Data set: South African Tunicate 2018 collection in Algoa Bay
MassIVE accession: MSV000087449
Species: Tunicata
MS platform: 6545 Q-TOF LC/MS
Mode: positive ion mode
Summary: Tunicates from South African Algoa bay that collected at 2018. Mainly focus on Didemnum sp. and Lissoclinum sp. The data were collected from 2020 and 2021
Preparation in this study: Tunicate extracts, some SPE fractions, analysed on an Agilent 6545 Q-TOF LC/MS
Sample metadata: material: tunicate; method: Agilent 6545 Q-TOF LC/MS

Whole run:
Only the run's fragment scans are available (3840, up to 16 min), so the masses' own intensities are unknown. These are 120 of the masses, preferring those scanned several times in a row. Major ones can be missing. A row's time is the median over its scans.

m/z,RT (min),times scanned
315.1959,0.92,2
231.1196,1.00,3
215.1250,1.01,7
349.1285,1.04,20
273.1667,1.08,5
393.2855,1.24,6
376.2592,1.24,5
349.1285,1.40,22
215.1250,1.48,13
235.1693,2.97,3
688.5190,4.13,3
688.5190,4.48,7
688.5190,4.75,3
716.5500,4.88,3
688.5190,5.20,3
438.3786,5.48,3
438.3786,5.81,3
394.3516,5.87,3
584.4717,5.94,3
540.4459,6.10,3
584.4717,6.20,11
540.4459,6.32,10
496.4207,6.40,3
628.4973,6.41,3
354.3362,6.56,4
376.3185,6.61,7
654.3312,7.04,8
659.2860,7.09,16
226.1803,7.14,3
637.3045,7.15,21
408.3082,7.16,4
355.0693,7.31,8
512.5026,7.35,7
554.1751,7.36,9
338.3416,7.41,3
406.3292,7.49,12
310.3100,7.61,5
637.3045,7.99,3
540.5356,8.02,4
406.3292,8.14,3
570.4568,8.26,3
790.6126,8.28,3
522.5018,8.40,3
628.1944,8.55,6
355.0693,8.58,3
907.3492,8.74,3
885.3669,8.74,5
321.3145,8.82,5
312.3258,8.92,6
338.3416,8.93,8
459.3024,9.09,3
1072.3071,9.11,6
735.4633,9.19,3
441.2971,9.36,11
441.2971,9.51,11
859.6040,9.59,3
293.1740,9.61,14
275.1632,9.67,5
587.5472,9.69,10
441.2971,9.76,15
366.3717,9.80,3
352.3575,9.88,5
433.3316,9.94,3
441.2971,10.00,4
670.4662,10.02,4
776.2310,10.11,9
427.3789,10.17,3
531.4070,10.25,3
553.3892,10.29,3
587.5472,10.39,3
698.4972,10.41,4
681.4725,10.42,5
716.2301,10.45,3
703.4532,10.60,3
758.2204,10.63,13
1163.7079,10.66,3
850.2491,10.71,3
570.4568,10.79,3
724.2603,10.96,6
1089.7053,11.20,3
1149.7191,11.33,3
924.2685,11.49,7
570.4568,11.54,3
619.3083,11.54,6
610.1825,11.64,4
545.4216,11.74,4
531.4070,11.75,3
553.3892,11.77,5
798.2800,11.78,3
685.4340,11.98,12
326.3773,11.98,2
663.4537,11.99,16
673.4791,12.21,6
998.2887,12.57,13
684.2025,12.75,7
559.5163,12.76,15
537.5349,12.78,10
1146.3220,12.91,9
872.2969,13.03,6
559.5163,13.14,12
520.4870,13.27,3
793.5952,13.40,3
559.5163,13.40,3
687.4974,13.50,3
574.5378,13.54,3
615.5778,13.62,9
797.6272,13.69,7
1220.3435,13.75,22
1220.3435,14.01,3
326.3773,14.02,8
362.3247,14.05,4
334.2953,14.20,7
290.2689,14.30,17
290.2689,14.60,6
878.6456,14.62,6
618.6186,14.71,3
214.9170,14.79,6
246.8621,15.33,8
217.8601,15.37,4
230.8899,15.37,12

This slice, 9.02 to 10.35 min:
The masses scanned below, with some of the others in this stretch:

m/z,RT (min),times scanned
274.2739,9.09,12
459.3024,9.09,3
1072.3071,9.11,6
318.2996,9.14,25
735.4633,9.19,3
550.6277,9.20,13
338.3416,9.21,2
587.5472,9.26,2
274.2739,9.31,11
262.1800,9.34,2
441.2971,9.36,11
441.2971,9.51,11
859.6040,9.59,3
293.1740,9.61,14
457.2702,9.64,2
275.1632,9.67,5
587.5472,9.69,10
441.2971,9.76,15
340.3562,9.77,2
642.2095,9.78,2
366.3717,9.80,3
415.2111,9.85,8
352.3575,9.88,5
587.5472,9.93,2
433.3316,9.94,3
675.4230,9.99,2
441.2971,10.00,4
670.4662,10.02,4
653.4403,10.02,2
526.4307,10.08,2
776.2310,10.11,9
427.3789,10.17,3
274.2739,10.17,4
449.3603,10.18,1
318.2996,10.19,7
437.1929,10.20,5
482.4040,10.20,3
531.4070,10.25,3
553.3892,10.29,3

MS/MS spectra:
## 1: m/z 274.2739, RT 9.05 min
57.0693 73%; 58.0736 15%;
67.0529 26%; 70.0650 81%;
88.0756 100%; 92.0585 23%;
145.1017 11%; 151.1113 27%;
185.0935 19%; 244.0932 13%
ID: C16H36NO2+; most likely C16H35NO2 as [M+H]+. No structure assigned. A better scan would help confirm this.
Assigned peaks: 88.0756: C4H10NO+ | 70.0650: C4H8N+ | 57.0693: C4H9+
Candidates, with the chance of each: 0.39 Lauryldiethanolamine, CCCCCCCCCCCCN(CCO)CCO as [M+H]+ | 0.07 Palmitic acid, CCCCCCCCCCCCCCCC(=O)O as [M+NH4]+ | 0.03 Ethyl myristate, CCCCCCCCCCCCCC(=O)OCC as [M+NH4]+ | 0.51 not listed

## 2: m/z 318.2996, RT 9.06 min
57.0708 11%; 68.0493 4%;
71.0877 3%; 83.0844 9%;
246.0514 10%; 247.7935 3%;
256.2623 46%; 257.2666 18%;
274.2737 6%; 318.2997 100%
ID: C18H40NO3+; most likely C18H39NO3 as [M+H]+. No structure assigned.
Assigned peaks: 318.2997: precursor | 274.2737: C16H36NO2+ (loss of C2H4O) | 256.2623: C16H34NO+ (loss of C2H6O2) | 68.0493: C4H6N+ | 57.0708: C4H9+
Candidates, with the chance of each: 0.11 2-hydroxyoctadecanoate, CCCCCCCCCCCCCCCCC(O)C(=O)O as [M+NH4]+ | 0.05 N,N-bis(1-hydroxyethyl)tetradecan-1-amine oxide, CCCCCCCCCCCCCC[N+]([O-])(C(C)O)C(C)O as [M+H]+ | 0.04 10(S)-Hydroxyoctadecanoic acid, CCCCCCCCC(O)CCCCCCCCC(=O)O as [M+NH4]+ | 0.80 not listed

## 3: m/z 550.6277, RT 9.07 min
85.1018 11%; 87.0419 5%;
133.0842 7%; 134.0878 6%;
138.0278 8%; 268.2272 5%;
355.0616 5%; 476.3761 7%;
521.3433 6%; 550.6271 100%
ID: Best ion formula, uncertain: C38H80N+.

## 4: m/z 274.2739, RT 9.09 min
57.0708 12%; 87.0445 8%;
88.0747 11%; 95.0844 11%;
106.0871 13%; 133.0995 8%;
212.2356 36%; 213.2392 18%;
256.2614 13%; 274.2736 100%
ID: Ion formula C16H36NO2+; adduct and structure open. A better scan would help confirm this.

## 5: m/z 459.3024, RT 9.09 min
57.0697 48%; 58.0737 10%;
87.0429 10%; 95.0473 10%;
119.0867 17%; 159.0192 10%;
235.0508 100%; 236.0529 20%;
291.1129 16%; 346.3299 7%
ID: C28H44O3P+; most likely C28H43O3P as [M+H]+. No structure assigned. A better scan would help confirm this.
Assigned peaks: 291.1129: C16H20O3P+ | 235.0508: C12H12O3P+ | 57.0697: C4H9+
Candidates for C28H43O3P [M+H]+, with the chance of each: 0.44 bis(2,4-ditert-butylphenyl) hydrogen phosphite, CC(C)(C)c1ccc(OP(O)Oc2ccc(C(C)(C)C)cc2C(C)(C)C)c(C(C)(C)C)c1 | 0.03 bis(3,5-ditert-butylphenyl) hydrogen phosphite, CC(C)(C)c1cc(OP(O)Oc2cc(C(C)(C)C)cc(C(C)(C)C)c2)cc(C(C)(C)C)c1 | 0.03 bis(3,4-ditert-butylphenyl) hydrogen phosphite, CC(C)(C)c1ccc(OP(O)Oc2ccc(C(C)(C)C)c(C(C)(C)C)c2)cc1C(C)(C)C | 0.50 not listed

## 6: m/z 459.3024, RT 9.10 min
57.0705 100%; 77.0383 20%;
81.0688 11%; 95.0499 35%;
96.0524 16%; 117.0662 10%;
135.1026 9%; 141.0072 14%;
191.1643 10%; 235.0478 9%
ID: Best ion formula, uncertain: C28H44O3P+. A better scan would help confirm this.
Assigned peaks: 81.0688: C6H9+ | 77.0383: C6H5+ | 57.0705: C4H9+
Candidates for C28H43O3P [M+H]+, with the chance of each: 0.32 bis(2,4-ditert-butylphenyl) hydrogen phosphite, CC(C)(C)c1ccc(OP(O)Oc2ccc(C(C)(C)C)cc2C(C)(C)C)c(C(C)(C)C)c1 | 0.68 not listed

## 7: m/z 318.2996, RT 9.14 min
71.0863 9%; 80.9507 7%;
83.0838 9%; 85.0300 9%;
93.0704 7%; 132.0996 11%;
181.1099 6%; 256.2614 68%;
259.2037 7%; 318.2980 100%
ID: Ion formula C18H40NO3+; adduct and structure open.

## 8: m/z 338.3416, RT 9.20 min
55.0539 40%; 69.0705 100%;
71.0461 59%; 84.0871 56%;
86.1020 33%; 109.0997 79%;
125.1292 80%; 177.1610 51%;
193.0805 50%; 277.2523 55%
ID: Best ion formula, uncertain: C22H44NO+. Much of the strong signal is not assigned to this ion.

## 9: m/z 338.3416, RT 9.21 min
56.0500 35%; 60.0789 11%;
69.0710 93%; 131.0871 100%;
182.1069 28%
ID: Ion formula C22H44NO+; adduct and structure open. A better scan would help confirm this. Much of the strong signal is not assigned to this ion.

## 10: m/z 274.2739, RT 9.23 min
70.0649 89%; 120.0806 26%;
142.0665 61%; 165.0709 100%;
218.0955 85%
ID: Ion formula C16H36NO2+; adduct and structure open. A better scan would help confirm this. Much of the strong signal is not assigned to this ion.

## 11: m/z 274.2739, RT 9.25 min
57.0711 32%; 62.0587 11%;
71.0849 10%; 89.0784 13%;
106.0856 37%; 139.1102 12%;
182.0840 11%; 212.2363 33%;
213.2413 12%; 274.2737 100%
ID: Ion formula C16H36NO2+; adduct and structure open. A better scan would help confirm this.

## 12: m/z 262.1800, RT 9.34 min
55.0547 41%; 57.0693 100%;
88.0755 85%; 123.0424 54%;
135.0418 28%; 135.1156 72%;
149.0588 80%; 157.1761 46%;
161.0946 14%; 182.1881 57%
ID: Ion formula C16H24NO2+; adduct and structure open.
Assigned peaks: 149.0588: C9H9O2+ | 88.0755: C4H10NO+ | 57.0693: C4H9+ | 55.0547: C4H7+

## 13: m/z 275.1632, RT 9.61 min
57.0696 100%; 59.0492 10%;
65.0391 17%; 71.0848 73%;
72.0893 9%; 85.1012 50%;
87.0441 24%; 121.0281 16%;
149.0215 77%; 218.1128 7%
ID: Ion formula C17H23O3+; adduct and structure open.
Assigned peaks: 121.0281: C7H5O2+ | 87.0441: C4H7O2+ | 85.1012: C6H13+ | 71.0848: C5H11+ | 65.0391: C5H5+ | 59.0492: C3H7O+ | 57.0696: C4H9+
Candidates for C17H24O4 [M+H-H2O]+, with the chance of each: 0.22 monoisononyl phthalate, CC(C)CCCCCCOC(=O)c1ccccc1C(=O)O | 0.05 2-(3,5,5-trimethylhexoxycarbonyl)benzoic acid, CC(CCOC(=O)c1ccccc1C(=O)O)CC(C)(C)C | 0.73 not listed

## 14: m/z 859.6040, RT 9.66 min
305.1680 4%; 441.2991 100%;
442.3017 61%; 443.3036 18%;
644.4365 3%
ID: Tentatively Diisononyl phthalate, CC(C)CCCCCCOC(=O)c1ccccc1C(=O)OCCCCCCC(C)C or a related isomer (C26H42O4, [2M+Na]+). This ion alone may not settle the call.

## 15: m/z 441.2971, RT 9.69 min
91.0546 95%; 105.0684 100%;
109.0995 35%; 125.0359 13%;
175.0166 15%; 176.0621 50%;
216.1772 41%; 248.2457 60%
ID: Best ion formula, uncertain: C26H42NaO4+. A better scan would help confirm this.

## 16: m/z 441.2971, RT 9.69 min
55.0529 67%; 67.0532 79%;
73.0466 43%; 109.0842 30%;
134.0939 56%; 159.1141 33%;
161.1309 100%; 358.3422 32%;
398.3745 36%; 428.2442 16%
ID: C26H42NaO4+; most likely C26H42O4 as [M+Na]+. No structure assigned. A better scan would help confirm this.
Assigned peaks: 67.0532: C5H7+
Candidates for C26H42O4 [M+Na]+, with the chance of each: 0.35 Diisononyl phthalate, CC(C)CCCCCCOC(=O)c1ccccc1C(=O)OCCCCCCC(C)C | 0.06 Bis(3,5,5-trimethylhexyl) phthalate, CC(CCOC(=O)c1ccccc1C(=O)OCCC(C)CC(C)(C)C)CC(C)(C)C | 0.03 bis(2-ethylheptyl) benzene-1,2-dicarboxylate, CCCCCC(CC)COC(=O)c1ccccc1C(=O)OCC(CC)CCCCC | 0.56 not listed

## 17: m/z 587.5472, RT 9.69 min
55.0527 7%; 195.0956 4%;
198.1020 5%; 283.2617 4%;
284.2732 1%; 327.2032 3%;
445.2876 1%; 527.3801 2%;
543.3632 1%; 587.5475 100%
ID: Ion formula C36H72N2NaO2+; adduct and structure open. This ion alone may not settle the call.

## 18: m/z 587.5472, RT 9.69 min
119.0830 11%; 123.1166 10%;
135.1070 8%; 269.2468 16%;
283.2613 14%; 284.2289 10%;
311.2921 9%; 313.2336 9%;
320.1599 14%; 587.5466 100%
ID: Ion formula C36H72N2NaO2+; adduct and structure open. This ion alone may not settle the call.

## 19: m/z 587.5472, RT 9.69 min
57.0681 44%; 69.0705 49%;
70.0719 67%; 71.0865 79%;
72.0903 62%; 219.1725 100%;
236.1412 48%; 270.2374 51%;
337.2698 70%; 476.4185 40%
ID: Best ion formula, uncertain: C36H72N2NaO2+. This ion alone may not settle the call. Much of the strong signal is not assigned to this ion.

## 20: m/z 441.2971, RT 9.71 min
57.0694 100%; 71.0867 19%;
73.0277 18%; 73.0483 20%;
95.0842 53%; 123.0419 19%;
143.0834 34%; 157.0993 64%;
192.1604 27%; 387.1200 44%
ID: C26H42NaO4+; most likely C26H42O4 as [M+Na]+. No structure assigned. A better scan would help confirm this.
Assigned peaks: 123.0419: C5H8NaO2+ | 73.0277: C3H5O2+ | 57.0694: C4H9+

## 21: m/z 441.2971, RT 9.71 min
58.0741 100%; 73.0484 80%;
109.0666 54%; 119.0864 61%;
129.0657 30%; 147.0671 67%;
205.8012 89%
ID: Best ion formula, uncertain: C26H42NaO4+. Much of the strong signal is not assigned to this ion.

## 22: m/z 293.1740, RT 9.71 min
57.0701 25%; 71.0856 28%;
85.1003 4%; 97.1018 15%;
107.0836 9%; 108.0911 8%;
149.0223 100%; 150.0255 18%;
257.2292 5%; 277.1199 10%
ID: C17H25O4+; most likely C17H24O4 as [M+H]+. No structure assigned. A better scan would help confirm this.
Assigned peaks: 149.0223: C8H5O3+ | 97.1018: C7H13+ | 71.0856: C5H11+ | 57.0701: C4H9+
Candidates for C17H24O4 [M+H]+, with the chance of each: 0.11 monoisononyl phthalate, CC(C)CCCCCCOC(=O)c1ccccc1C(=O)O | 0.06 1-O-butyl 2-O-pentyl benzene-1,2-dicarboxylate, CCCCCOC(=O)c1ccccc1C(=O)OCCCC | 0.03 2-nonoxycarbonylbenzoic acid, CCCCCCCCCOC(=O)c1ccccc1C(=O)O | 0.80 not listed

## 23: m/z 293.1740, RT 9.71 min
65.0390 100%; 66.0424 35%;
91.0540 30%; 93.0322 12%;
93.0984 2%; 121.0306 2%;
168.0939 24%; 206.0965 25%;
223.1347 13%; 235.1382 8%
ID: C17H25O4+; most likely C17H24O4 as [M+H]+. No structure assigned. A better scan would help confirm this.
Assigned peaks: 91.0540: C7H7+ | 65.0390: C5H5+
Candidates for C17H24O4 [M+H]+, with the chance of each: 0.21 2-nonoxycarbonylbenzoic acid, CCCCCCCCCOC(=O)c1ccccc1C(=O)O | 0.11 monoisononyl phthalate, CC(C)CCCCCCOC(=O)c1ccccc1C(=O)O | 0.06 1-O-butyl 2-O-pentyl benzene-1,2-dicarboxylate, CCCCCOC(=O)c1ccccc1C(=O)OCCCC | 0.05 2-(2-methyloctoxycarbonyl)benzoic acid, CCCCCCC(C)COC(=O)c1ccccc1C(=O)O | 0.57 not listed

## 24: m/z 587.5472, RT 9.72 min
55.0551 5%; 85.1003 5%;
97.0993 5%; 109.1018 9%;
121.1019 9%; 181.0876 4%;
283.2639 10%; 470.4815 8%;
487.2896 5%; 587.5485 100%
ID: Best ion formula, uncertain: C36H72N2NaO2+. This ion alone may not settle the call.
Assigned peaks: 587.5485: precursor | 283.2639: C18H35O2+ | 121.1019: C9H13+ | 109.1018: C8H13+ | 85.1003: C6H13+ | 55.0551: C4H7+

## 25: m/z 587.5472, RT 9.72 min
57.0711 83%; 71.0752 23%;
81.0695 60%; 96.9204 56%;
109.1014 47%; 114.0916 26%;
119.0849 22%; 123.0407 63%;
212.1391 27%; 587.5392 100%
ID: Low-mass fragments fit 119.0849 C9H11+, 114.0916 C6H12NO+, 109.1014 C8H13+, 81.0695 C6H9+. No formula scored well. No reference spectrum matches.

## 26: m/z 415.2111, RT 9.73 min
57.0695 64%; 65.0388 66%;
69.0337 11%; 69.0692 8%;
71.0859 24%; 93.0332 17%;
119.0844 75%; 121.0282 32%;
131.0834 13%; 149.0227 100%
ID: Ion formula C24H31O6+; adduct and structure open. A better scan would help confirm this.
Assigned peaks: 149.0227: C8H5O3+ | 121.0282: C7H5O2+ | 93.0332: C6H5O+ | 71.0859: C5H11+ | 69.0692: C5H9+ | 69.0337: C4H5O+ | 65.0388: C5H5+ | 57.0695: C4H9+
Candidates, with the chance of each: 0.12 Schizandrin, COc1cc2c(c(OC)c1OC)-c1c(cc(OC)c(OC)c1OC)CC(C)(O)C(C)C2 as [M+H-H2O]+ | 0.03 CCc1ccc(C2OC3COC(c4ccc(CC)cc4)OC3C(C(O)CO)O2)cc1 as [M+H]+ | 0.85 not listed

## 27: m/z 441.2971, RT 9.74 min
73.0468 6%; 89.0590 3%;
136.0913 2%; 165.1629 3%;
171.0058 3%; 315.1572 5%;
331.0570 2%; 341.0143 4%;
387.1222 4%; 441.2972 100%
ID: Best ion formula, uncertain: C26H42NaO4+.

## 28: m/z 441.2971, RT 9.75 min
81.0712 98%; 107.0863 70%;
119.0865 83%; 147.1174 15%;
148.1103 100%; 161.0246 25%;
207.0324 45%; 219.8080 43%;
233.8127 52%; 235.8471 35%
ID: Best ion formula, uncertain: C26H42NaO4+.

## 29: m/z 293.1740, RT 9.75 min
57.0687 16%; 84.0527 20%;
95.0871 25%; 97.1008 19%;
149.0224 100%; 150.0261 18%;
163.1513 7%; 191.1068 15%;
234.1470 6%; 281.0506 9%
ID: Best ion formula, uncertain: C17H25O4+.
Assigned peaks: 191.1068: C12H15O2+ | 149.0224: C8H5O3+ | 97.1008: C7H13+
Candidates for C17H24O4 [M+H]+, with the chance of each: 0.16 monoisononyl phthalate, CC(C)CCCCCCOC(=O)c1ccccc1C(=O)O | 0.04 2-(4-methyloctoxycarbonyl)benzoic acid, CCCCC(C)CCCOC(=O)c1ccccc1C(=O)O | 0.03 2-nonan-4-yloxycarbonylbenzoic acid, CCCCCC(CCC)OC(=O)c1ccccc1C(=O)O | 0.77 not listed

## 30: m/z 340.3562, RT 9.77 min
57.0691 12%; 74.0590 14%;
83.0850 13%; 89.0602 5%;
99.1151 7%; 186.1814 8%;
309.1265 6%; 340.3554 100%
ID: C22H46NO+; most likely C22H45NO as [M+H]+. No structure assigned. A better scan would help confirm this.
Assigned peaks: 340.3554: precursor | 83.0850: C6H11+ | 74.0590: C3H8NO+ | 57.0691: C4H9+
Candidates for C22H45NO [M+H]+, with the chance of each: 0.37 Docosanamide, CCCCCCCCCCCCCCCCCCCCCC(N)=O | 0.63 not listed

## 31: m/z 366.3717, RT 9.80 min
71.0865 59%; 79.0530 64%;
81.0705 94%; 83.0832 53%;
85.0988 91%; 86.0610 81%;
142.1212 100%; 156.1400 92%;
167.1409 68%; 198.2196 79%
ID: Best ion formula, uncertain: C24H48NO+.

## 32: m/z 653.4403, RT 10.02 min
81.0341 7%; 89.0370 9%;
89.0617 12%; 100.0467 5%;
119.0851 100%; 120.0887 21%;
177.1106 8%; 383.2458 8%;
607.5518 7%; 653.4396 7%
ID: Best ion formula, uncertain: C40H61O7+. This ion alone may not settle the call.
Assigned peaks: 653.4396: precursor | 119.0851: C9H11+ | 81.0341: C5H5O+

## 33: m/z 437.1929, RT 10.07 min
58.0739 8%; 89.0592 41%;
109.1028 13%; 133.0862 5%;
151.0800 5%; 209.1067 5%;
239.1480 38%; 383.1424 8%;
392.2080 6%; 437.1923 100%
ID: Best ion formula, uncertain: C24H30NaO6+. A better scan would help confirm this.
Assigned peaks: 437.1923: precursor | 239.1480: C10H23O6+

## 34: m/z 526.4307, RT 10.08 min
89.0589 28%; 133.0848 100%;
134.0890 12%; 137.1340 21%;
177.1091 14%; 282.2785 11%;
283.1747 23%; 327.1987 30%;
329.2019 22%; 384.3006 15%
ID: Best ion formula, uncertain: C27H60NO8+. The call may need more than this one scan.
Assigned peaks: 283.1747: C12H27O7+ | 282.2785: C18H36NO+
Candidates for C27H56O8 [M+NH4]+, with the chance of each: 0.11 CCCCCCCCCCCCCOCCOCCOCCOCCOCCOCCOCCO | 0.09 CC(C)CCCCCCCCCCOCCOCCOCCOCCOCCOCCOCCO | 0.80 not listed

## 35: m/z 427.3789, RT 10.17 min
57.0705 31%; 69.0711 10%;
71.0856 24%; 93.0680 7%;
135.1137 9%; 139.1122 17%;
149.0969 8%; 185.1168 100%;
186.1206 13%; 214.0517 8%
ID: Best ion formula, uncertain: C26H51O4+. A better scan would help confirm this.
Assigned peaks: 185.1168: C10H17O3+ | 149.0969: C10H13O+ | 139.1122: C9H15O+ | 71.0856: C5H11+ | 57.0705: C4H9+
Candidates for C26H50O4 [M+H]+, with the chance of each: 0.07 2-dodecanoyloxyethyl dodecanoate, CCCCCCCCCCCC(=O)OCCOC(=O)CCCCCCCCCCC | 0.04 [(2R)-2-hydroxy-3-(3-methylbutoxy)propyl] octadec-2-enoate, CCCCCCCCCCCCCCCC=CC(=O)OCC(O)COCCC(C)C | 0.89 not listed

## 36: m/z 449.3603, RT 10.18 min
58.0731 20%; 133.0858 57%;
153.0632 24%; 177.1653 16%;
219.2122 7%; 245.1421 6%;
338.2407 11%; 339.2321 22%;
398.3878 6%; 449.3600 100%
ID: Ion formula C26H50NaO4+; adduct and structure open. This ion alone may not settle the call.

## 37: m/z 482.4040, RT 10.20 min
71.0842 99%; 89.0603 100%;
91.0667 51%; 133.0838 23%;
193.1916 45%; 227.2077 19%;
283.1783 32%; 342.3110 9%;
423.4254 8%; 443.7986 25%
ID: Best ion formula, uncertain: C25H56NO7+. A better scan would help confirm this.

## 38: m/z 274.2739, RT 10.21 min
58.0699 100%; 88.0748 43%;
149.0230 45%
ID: Ion formula C16H36NO2+; adduct and structure open. A better scan would help confirm this. Much of the strong signal is not assigned to this ion.

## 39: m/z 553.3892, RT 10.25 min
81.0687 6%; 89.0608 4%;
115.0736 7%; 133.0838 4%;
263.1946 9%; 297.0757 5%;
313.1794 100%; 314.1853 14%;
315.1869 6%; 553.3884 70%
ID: Best ion formula, uncertain: C30H58NaO5S+.
Assigned peaks: 553.3884: precursor | 313.1794: C15H30NaO3S+
Candidates for C30H58O5S [M+Na]+, with the chance of each: 0.20 Didodecyl 3,3'-sulphinylbispropionate, CCCCCCCCCCCCOC(=O)CC[S+]([O-])CCC(=O)OCCCCCCCCCCCC | 0.80 not listed

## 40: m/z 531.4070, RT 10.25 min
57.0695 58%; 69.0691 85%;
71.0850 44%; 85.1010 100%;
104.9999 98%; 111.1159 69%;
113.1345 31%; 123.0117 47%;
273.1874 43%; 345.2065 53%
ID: C30H58O5S, [M+H]+: CCCCCCCCCCCCOC(=O)CCSCCC(=O)OCCCCCCC(O)CCCCC or an isomer (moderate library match). Chain, branch and double-bond positions are not determined.
Assigned peaks: 273.1874: C15H29O2S+ | 123.0117: C3H7O3S+ | 111.1159: C8H15+ | 104.9999: C3H5O2S+ | 85.1010: C6H13+ | 71.0850: C5H11+

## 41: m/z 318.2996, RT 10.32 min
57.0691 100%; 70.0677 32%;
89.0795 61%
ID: Ion formula C18H40NO3+; adduct and structure open.
Assigned peaks: 57.0691: C4H9+
Candidates for C18H36O3 [M+NH4]+, with the chance of each: 0.19 2-hydroxyoctadecanoate, CCCCCCCCCCCCCCCCC(O)C(=O)O | 0.81 not listed

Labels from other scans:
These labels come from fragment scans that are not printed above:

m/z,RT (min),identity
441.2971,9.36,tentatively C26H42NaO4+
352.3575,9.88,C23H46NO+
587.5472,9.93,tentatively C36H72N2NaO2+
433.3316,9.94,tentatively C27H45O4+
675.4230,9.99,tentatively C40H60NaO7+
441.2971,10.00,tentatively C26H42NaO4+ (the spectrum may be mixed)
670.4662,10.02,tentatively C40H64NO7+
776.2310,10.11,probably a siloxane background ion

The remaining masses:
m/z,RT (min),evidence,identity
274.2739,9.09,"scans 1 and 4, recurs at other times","probably C16H35NO2 [M+H]+ (perhaps background, or a peak's tail)"
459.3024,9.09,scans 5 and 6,probably C28H43O3P [M+H]+
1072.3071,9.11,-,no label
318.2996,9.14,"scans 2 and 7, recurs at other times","probably C18H39NO3 [M+H]+ (perhaps background, or a peak's tail)"
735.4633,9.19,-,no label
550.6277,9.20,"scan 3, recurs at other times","tentatively C38H80N+ (perhaps background, or a peak's tail)"
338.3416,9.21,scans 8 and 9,tentatively C22H44NO+ (the spectrum may be mixed)
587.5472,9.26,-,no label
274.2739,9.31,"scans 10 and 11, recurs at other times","probably C16H36NO2+ (the spectrum may be mixed) (perhaps background, or a peak's tail)"
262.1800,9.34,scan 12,C16H24NO2+
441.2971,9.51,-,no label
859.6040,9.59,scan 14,"tentatively Diisononyl phthalate or an isomer, C26H42O4 [2M+Na]+, usually a lab contaminant"
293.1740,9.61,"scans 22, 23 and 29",probably C17H24O4 [M+H]+
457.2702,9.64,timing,"probably [M+K]+ of the molecule that gives 859.6040 (tentatively Diisononyl phthalate or an isomer), usually a lab contaminant"
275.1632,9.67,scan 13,C17H23O3+
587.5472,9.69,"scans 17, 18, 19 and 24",probably C36H72N2NaO2+
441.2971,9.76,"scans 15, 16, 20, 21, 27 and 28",probably C26H42O4 [M+Na]+
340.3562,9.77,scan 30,probably C22H45NO [M+H]+
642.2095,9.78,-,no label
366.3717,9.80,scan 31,tentatively C24H48NO+
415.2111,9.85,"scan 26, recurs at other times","probably C24H31O6+ (perhaps background, or a peak's tail)"
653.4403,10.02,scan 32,tentatively C40H61O7+
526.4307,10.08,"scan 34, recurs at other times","tentatively C27H60NO8+ (perhaps background, or a peak's tail)"
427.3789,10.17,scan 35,tentatively C26H51O4+
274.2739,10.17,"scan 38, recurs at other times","probably C16H36NO2+ (the spectrum may be mixed) (perhaps background, or a peak's tail)"
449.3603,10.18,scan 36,probably C26H50NaO4+
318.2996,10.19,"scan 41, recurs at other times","C18H40NO3+ (perhaps background, or a peak's tail)"
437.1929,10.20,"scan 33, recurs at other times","tentatively C24H30NaO6+ (perhaps background, or a peak's tail)"
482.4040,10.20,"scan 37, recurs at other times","tentatively C25H56NO7+ (perhaps background, or a peak's tail)"
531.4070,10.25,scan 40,"tentatively CCCCCCCCCCCCOC(=O)CCSCCC(=O)OCCCCCCC(O)CCCCC or an isomer, C30H58O5S [M+H]+, usually a lab contaminant"
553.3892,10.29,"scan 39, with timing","probably [M+Na]+ of the molecule that gives 531.4070 (tentatively CCCCCCCCCCCCOC(=O)CCSCCC(=O)OCCCCCCC(O)CCCCC or an isomer), usually a lab contaminant"

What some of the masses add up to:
- At 9.59 min, 2 masses probably come from one molecule, tentatively Diisononyl phthalate or an isomer (C26H42O4), usually a lab contaminant: 859.6040 [2M+Na]+ and 457.2702 [M+K]+.
- At 10.25 min, 2 masses probably come from one molecule, tentatively CCCCCCCCCCCCOC(=O)CCSCCC(=O)OCCCCCCC(O)CCCCC or an isomer (C30H58O5S), usually a lab contaminant: 531.4070 [M+H]+ and 553.3892 [M+Na]+.